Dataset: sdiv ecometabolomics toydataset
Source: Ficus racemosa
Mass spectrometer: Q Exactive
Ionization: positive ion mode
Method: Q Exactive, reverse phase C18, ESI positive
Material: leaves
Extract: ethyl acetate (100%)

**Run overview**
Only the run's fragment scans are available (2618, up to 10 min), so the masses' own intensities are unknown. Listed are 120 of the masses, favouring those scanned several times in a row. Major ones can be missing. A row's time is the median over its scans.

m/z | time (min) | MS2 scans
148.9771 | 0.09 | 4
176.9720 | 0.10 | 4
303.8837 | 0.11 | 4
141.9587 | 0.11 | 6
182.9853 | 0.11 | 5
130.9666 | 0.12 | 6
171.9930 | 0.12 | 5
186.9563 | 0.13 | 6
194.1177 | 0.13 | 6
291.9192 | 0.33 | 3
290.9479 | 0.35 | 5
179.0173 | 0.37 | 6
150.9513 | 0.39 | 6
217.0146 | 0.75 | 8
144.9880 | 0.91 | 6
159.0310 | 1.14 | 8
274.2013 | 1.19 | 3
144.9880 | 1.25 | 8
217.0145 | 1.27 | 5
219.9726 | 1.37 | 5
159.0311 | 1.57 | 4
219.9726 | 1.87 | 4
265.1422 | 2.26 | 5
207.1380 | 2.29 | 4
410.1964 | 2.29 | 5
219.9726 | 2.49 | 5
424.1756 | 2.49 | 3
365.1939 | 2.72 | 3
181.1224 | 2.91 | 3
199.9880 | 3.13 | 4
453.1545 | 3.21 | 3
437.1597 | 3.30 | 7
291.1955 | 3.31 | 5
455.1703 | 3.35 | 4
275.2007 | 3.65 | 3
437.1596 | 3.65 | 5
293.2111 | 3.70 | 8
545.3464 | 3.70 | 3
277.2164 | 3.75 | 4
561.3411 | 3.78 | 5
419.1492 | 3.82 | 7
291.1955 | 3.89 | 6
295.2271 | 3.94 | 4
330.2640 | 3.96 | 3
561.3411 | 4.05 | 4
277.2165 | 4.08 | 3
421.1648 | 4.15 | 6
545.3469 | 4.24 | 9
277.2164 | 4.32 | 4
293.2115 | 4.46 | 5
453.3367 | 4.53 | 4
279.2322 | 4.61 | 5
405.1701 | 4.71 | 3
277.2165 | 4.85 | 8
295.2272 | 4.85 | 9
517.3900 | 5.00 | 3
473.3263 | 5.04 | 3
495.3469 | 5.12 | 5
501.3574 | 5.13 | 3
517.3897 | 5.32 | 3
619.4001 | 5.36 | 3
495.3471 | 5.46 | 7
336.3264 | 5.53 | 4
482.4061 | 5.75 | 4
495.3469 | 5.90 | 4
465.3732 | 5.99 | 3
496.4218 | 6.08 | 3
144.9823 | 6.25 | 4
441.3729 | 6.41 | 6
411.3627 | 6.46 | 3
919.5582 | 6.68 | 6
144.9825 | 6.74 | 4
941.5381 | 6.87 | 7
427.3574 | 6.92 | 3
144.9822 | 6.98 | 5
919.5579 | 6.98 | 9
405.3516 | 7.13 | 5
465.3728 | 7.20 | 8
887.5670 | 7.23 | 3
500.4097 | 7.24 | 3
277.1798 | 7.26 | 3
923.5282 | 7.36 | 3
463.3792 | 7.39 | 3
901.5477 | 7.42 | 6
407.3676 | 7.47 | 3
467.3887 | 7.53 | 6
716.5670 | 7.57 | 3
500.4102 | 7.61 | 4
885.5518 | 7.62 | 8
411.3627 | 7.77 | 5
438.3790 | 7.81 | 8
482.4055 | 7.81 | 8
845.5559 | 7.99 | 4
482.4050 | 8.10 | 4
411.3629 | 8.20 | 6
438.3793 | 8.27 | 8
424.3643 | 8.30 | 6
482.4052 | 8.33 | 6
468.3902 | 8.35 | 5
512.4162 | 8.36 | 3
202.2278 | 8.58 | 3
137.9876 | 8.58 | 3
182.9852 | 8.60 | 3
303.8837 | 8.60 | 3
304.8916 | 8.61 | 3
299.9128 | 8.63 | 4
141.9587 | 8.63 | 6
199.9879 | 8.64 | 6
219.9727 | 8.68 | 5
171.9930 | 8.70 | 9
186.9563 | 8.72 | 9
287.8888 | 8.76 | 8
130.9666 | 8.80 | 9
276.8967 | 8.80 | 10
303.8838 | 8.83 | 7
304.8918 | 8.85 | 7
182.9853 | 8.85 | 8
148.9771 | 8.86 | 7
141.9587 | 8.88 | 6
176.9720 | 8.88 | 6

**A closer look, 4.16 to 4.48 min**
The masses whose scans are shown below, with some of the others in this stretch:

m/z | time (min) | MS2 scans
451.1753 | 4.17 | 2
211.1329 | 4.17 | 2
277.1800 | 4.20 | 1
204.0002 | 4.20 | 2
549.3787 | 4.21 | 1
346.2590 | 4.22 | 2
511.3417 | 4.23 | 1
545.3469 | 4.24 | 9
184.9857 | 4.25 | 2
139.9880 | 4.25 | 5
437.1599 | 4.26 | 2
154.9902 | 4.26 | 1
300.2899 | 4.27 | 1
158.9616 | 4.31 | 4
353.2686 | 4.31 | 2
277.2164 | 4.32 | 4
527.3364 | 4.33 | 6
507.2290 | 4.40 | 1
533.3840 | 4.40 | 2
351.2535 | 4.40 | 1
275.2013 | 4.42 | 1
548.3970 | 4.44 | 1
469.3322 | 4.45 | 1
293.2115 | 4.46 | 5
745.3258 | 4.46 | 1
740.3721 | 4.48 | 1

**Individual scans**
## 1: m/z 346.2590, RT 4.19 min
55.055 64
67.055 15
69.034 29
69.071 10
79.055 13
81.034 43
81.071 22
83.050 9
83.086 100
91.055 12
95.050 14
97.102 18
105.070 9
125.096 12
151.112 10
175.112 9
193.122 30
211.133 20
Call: Likely formula C18H32O5 ([M+NH4]+, ion C18H36NO5+). (p = 0.86).
Assigned peaks:
  55.055 = C4H7+
  67.055 = C5H7+
  69.034 = C4H5O+
  69.071 = C5H9+
  79.055 = C6H7+
  81.034 = C5H5O+
  81.071 = C6H9+
  83.050 = C5H7O+
  83.086 = C6H11+
  91.055 = C7H7+
  95.050 = C6H7O+
  97.102 = C7H13+
  105.070 = C8H9+
  125.096 = C8H13O+
  151.112 = C10H15O+
  175.112 = C12H15O+

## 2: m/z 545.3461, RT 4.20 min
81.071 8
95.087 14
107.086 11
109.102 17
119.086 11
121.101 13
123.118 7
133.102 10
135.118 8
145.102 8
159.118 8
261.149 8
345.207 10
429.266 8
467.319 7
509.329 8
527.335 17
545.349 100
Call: Ion formula probably C32H49O7+. A better scan would help confirm this. (p = 0.84).
Assigned peaks:
  81.071 = C6H9+
  95.087 = C7H11+
  107.086 = C8H11+
  109.102 = C8H13+
  119.086 = C9H11+
  123.118 = C9H15+
  135.118 = C10H15+
  145.102 = C11H13+
  159.118 = C12H15+
  261.149 = C16H21O3+
  345.207 = C21H29O4+
  429.266 = C26H37O5+
  509.329 = C32H45O5+
  545.349 = C32H49O7+ precursor

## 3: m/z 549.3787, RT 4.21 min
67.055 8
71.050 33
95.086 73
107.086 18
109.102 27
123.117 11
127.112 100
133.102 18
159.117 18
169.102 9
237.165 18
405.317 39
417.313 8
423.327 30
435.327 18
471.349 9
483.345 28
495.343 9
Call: Ion formula probably C32H53O7+. (p = 0.84).
Assigned peaks:
  67.055 = C5H7+
  71.050 = C4H7O+
  95.086 = C7H11+
  107.086 = C8H11+
  109.102 = C8H13+
  123.117 = C9H15+
  127.112 = C8H15O+
  159.117 = C12H15+
  169.102 = C13H13+
  237.165 = C18H21+
  405.317 = C29H41O+
  423.327 = C29H43O2+
  435.327 = C30H43O2+
  471.349 = C30H47O4+

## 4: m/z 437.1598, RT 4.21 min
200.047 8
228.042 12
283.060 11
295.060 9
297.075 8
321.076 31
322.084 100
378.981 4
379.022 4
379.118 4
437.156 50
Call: Ion formula probably C25H25O7+.

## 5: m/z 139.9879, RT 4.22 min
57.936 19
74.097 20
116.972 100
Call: Reads as inorganic or metal-containing ion. A better scan would help confirm this. (p = 0.78)

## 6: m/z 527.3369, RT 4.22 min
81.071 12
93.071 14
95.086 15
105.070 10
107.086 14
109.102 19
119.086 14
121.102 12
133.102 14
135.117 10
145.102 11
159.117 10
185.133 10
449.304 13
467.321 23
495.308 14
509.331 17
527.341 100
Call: Ion formula probably C32H47O6+. A better scan would help confirm this. (p = 0.89).
Assigned peaks:
  81.071 = C6H9+
  93.071 = C7H9+
  95.086 = C7H11+
  105.070 = C8H9+
  107.086 = C8H11+
  109.102 = C8H13+
  119.086 = C9H11+
  135.117 = C10H15+
  145.102 = C11H13+
  159.117 = C12H15+
  185.133 = C14H17+
  527.341 = C32H47O6+ precursor

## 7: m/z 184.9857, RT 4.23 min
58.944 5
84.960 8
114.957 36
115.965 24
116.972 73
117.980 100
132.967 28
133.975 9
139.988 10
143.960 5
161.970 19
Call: Reads as inorganic or metal-containing ion. (p = 0.80)

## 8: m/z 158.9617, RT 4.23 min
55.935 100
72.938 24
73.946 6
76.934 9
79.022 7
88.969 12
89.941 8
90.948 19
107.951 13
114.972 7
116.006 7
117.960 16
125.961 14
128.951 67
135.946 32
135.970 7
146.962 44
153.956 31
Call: Reads as salt cluster ion. (p = 0.80)

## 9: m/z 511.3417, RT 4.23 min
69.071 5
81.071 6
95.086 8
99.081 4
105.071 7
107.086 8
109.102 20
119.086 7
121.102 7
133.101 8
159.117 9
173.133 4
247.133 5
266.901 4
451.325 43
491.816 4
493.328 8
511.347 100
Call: The ion is C32H47O5+. (p = 1.00).
Assigned peaks:
  69.071 = C5H9+
  81.071 = C6H9+
  95.086 = C7H11+
  99.081 = C6H11O+
  105.071 = C8H9+
  107.086 = C8H11+
  109.102 = C8H13+
  119.086 = C9H11+
  159.117 = C12H15+
  173.133 = C13H17+
  247.133 = C15H19O3+
  511.347 = C32H47O5+ precursor

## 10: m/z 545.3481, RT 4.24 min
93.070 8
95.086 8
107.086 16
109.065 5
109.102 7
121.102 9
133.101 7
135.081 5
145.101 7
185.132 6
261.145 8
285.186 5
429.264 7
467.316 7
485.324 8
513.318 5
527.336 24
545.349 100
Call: The ion is C32H49O7+. (p = 0.92).
Assigned peaks:
  93.070 = C7H9+
  95.086 = C7H11+
  107.086 = C8H11+
  109.065 = C7H9O+
  109.102 = C8H13+
  135.081 = C9H11O+
  145.101 = C11H13+
  185.132 = C14H17+
  285.186 = C19H25O2+
  429.264 = C26H37O5+
  467.316 = C30H43O4+
  545.349 = C32H49O7+ precursor

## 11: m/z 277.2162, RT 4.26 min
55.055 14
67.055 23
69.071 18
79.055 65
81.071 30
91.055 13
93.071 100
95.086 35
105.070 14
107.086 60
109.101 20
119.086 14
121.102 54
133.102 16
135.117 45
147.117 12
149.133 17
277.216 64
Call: The ion is C18H29O2+. (p = 1.00). Class: Fatty Acyls.
Assigned peaks:
  55.055 = C4H7+
  67.055 = C5H7+
  69.071 = C5H9+
  79.055 = C6H7+
  81.071 = C6H9+
  91.055 = C7H7+
  93.071 = C7H9+
  95.086 = C7H11+
  105.070 = C8H9+
  107.086 = C8H11+
  109.101 = C8H13+
  119.086 = C9H11+
  135.117 = C10H15+
  147.117 = C11H15+
  149.133 = C11H17+
  277.216 = C18H29O2+ precursor

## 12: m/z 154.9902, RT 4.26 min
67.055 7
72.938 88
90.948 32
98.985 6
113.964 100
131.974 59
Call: Reads as inorganic or metal-containing ion. (p = 0.80)

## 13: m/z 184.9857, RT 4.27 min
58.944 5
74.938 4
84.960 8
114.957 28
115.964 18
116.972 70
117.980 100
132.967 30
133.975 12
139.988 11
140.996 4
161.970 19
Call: Reads as inorganic or metal-containing ion. (p = 0.80)

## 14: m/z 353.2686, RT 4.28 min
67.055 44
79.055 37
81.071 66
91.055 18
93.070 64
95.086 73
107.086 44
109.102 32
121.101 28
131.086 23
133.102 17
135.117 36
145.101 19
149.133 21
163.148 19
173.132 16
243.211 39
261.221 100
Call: The ion is C21H37O4+. (p = 1.00). Class: Fatty Acyls.
Assigned peaks:
  67.055 = C5H7+
  79.055 = C6H7+
  81.071 = C6H9+
  91.055 = C7H7+
  93.070 = C7H9+
  95.086 = C7H11+
  107.086 = C8H11+
  109.102 = C8H13+
  131.086 = C10H11+
  135.117 = C10H15+
  145.101 = C11H13+
  149.133 = C11H17+
  163.148 = C12H19+
  173.132 = C13H17+
  243.211 = C18H27+

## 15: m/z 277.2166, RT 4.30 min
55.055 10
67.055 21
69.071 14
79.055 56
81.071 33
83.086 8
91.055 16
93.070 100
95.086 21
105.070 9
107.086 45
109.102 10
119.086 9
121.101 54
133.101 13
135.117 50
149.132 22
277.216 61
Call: The ion is C18H29O2+. (p = 1.00).
Assigned peaks:
  55.055 = C4H7+
  67.055 = C5H7+
  69.071 = C5H9+
  79.055 = C6H7+
  81.071 = C6H9+
  83.086 = C6H11+
  91.055 = C7H7+
  93.070 = C7H9+
  95.086 = C7H11+
  105.070 = C8H9+
  107.086 = C8H11+
  109.102 = C8H13+
  119.086 = C9H11+
  135.117 = C10H15+
  149.132 = C11H17+
  277.216 = C18H29O2+ precursor

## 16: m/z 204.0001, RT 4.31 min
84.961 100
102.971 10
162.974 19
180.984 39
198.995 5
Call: Reads as inorganic or metal-containing ion. (p = 0.80)

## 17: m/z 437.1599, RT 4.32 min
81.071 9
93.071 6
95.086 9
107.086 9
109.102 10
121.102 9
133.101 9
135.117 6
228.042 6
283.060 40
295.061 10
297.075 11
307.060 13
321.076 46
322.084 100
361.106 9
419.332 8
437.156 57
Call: Candidate ion formulas, none certain: C17H29N2O9S+, score 0.12. Fragments with one fitting formula: 135.117 C10H15+, 109.102 C8H13+, 107.086 C8H11+, 95.086 C7H11+, 93.071 C7H9+, 81.071 C6H9+.

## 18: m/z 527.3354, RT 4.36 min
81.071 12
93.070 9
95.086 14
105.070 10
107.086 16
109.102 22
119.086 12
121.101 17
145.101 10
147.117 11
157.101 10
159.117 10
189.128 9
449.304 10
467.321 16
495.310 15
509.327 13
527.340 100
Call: Level 3: related to the [M+H]+ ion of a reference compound, COC(=O)C1(C)CCC2(C)CCC3(C)C(=CC(=O)C4C5(C)CCC(=O)C(C)(C)C5CCC43C)C2C1, with +CO2 (+43.9898 Da). That gives C32H46O6 ([M+H]+). The formula is firmer than the structure.
Assigned peaks:
  81.071 = C6H9+
  93.070 = C7H9+
  95.086 = C7H11+
  105.070 = C8H9+
  107.086 = C8H11+
  109.102 = C8H13+
  119.086 = C9H11+
  145.101 = C11H13+
  147.117 = C11H15+
  157.101 = C12H13+
  159.117 = C12H15+
  509.327 = C32H45O5+
  527.340 = C32H47O6+ precursor

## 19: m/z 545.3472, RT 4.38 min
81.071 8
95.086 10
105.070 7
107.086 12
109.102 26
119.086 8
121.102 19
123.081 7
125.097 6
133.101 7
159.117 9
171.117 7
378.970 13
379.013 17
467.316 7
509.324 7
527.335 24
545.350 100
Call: The ion is C32H49O7+. (p = 0.92).
Assigned peaks:
  81.071 = C6H9+
  95.086 = C7H11+
  105.070 = C8H9+
  107.086 = C8H11+
  109.102 = C8H13+
  119.086 = C9H11+
  123.081 = C8H11O+
  125.097 = C8H13O+
  159.117 = C12H15+
  171.117 = C13H15+
  467.316 = C30H43O4+
  545.350 = C32H49O7+ precursor
Chance of each structure for C32H48O7 [M+H]+:
  CC(=O)OC1CCC2(C)C(CC(O)C3(C)C2C(=O)C=C2C4C(C)C(C)CCC4(C)CC(O)C23C)C1(C)C(=O)O 0.09
  CC(=O)OC1CCC2(C)C(CC(O)C3(C)C2C(=O)C=C2C4C(C)C(C)C(O)CC4(C)CCC23C)C1(C)C(=O)O 0.06
  not listed 0.85

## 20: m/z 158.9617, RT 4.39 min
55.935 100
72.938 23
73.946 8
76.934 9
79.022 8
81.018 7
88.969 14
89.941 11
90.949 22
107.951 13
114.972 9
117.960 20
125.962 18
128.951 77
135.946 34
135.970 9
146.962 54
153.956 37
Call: Reads as salt cluster ion. (p = 0.80)

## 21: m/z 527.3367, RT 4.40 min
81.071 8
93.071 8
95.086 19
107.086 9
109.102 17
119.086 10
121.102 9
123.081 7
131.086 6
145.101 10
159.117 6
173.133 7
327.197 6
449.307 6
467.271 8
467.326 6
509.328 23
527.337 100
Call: Ion formula probably C32H47O6+. A better scan would help confirm this. (p = 0.87).
Assigned peaks:
  81.071 = C6H9+
  93.071 = C7H9+
  95.086 = C7H11+
  107.086 = C8H11+
  109.102 = C8H13+
  119.086 = C9H11+
  123.081 = C8H11O+
  131.086 = C10H11+
  145.101 = C11H13+
  159.117 = C12H15+
  173.133 = C13H17+
  327.197 = C21H27O3+
  449.307 = C30H41O3+
  509.328 = C32H45O5+
  527.337 = C32H47O6+ precursor

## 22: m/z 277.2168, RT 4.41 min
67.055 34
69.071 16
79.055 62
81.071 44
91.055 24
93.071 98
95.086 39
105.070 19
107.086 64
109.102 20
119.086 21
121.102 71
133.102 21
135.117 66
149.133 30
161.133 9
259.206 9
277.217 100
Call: The ion is C18H29O2+. (p = 1.00). Class: Fatty Acyls.
Assigned peaks:
  67.055 = C5H7+
  69.071 = C5H9+
  79.055 = C6H7+
  81.071 = C6H9+
  91.055 = C7H7+
  93.071 = C7H9+
  95.086 = C7H11+
  105.070 = C8H9+
  107.086 = C8H11+
  109.102 = C8H13+
  119.086 = C9H11+
  135.117 = C10H15+
  149.133 = C11H17+
  161.133 = C12H17+
  259.206 = C18H27O+
  277.217 = C18H29O2+ precursor

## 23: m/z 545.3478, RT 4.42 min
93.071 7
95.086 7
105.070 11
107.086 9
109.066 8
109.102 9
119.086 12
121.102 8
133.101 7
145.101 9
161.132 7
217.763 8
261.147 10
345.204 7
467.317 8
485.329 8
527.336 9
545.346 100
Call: Ion formula probably C32H49O7+. (p = 0.85).
Assigned peaks:
  93.071 = C7H9+
  95.086 = C7H11+
  105.070 = C8H9+
  107.086 = C8H11+
  109.066 = C7H9O+
  109.102 = C8H13+
  119.086 = C9H11+
  145.101 = C11H13+
  161.132 = C12H17+
  467.317 = C30H43O4+
  485.329 = C30H45O5+
  545.346 = C32H49O7+ precursor

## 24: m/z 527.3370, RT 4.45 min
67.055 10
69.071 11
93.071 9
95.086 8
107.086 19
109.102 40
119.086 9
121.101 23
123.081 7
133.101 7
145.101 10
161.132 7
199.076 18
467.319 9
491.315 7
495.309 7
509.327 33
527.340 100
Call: Ion formula probably C32H47O6+. (p = 0.89).
Assigned peaks:
  67.055 = C5H7+
  69.071 = C5H9+
  93.071 = C7H9+
  95.086 = C7H11+
  107.086 = C8H11+
  109.102 = C8H13+
  119.086 = C9H11+
  123.081 = C8H11O+
  145.101 = C11H13+
  161.132 = C12H17+
  199.076 = C13H11O2+
  467.319 = C30H43O4+
  509.327 = C32H45O5+
  527.340 = C32H47O6+ precursor

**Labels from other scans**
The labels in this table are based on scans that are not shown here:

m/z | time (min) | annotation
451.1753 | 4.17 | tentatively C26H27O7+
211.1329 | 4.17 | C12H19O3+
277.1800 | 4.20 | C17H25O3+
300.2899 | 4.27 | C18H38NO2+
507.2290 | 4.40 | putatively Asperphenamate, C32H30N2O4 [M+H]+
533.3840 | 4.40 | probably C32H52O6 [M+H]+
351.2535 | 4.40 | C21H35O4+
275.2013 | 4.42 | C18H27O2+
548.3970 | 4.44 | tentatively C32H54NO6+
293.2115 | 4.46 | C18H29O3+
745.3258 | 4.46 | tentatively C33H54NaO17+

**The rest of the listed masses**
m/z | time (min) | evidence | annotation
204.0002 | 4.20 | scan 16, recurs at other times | probably an inorganic or metal-containing ion (perhaps background, or a peak's tail)
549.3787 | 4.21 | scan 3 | tentatively C32H53O7+
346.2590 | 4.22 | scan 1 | probably C18H32O5 [M+NH4]+
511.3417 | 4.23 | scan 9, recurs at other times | C32H47O5+ (perhaps background, or a peak's tail)
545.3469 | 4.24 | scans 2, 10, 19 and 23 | tentatively C32H49O7+
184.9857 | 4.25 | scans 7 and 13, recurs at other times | probably an inorganic or metal-containing ion (perhaps background, or a peak's tail)
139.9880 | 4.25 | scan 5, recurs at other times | probably an inorganic or metal-containing ion (perhaps background, or a peak's tail)
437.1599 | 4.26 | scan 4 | tentatively C25H25O7+
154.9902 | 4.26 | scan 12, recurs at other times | probably an inorganic or metal-containing ion (perhaps background, or a peak's tail)
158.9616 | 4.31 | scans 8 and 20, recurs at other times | probably a salt cluster ion (perhaps background, or a peak's tail)
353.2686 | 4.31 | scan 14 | C21H37O4+
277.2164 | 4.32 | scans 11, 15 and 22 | C18H29O2+
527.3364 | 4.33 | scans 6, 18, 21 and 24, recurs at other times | probably C32H46O6 [M+H]+ (perhaps background, or a peak's tail)
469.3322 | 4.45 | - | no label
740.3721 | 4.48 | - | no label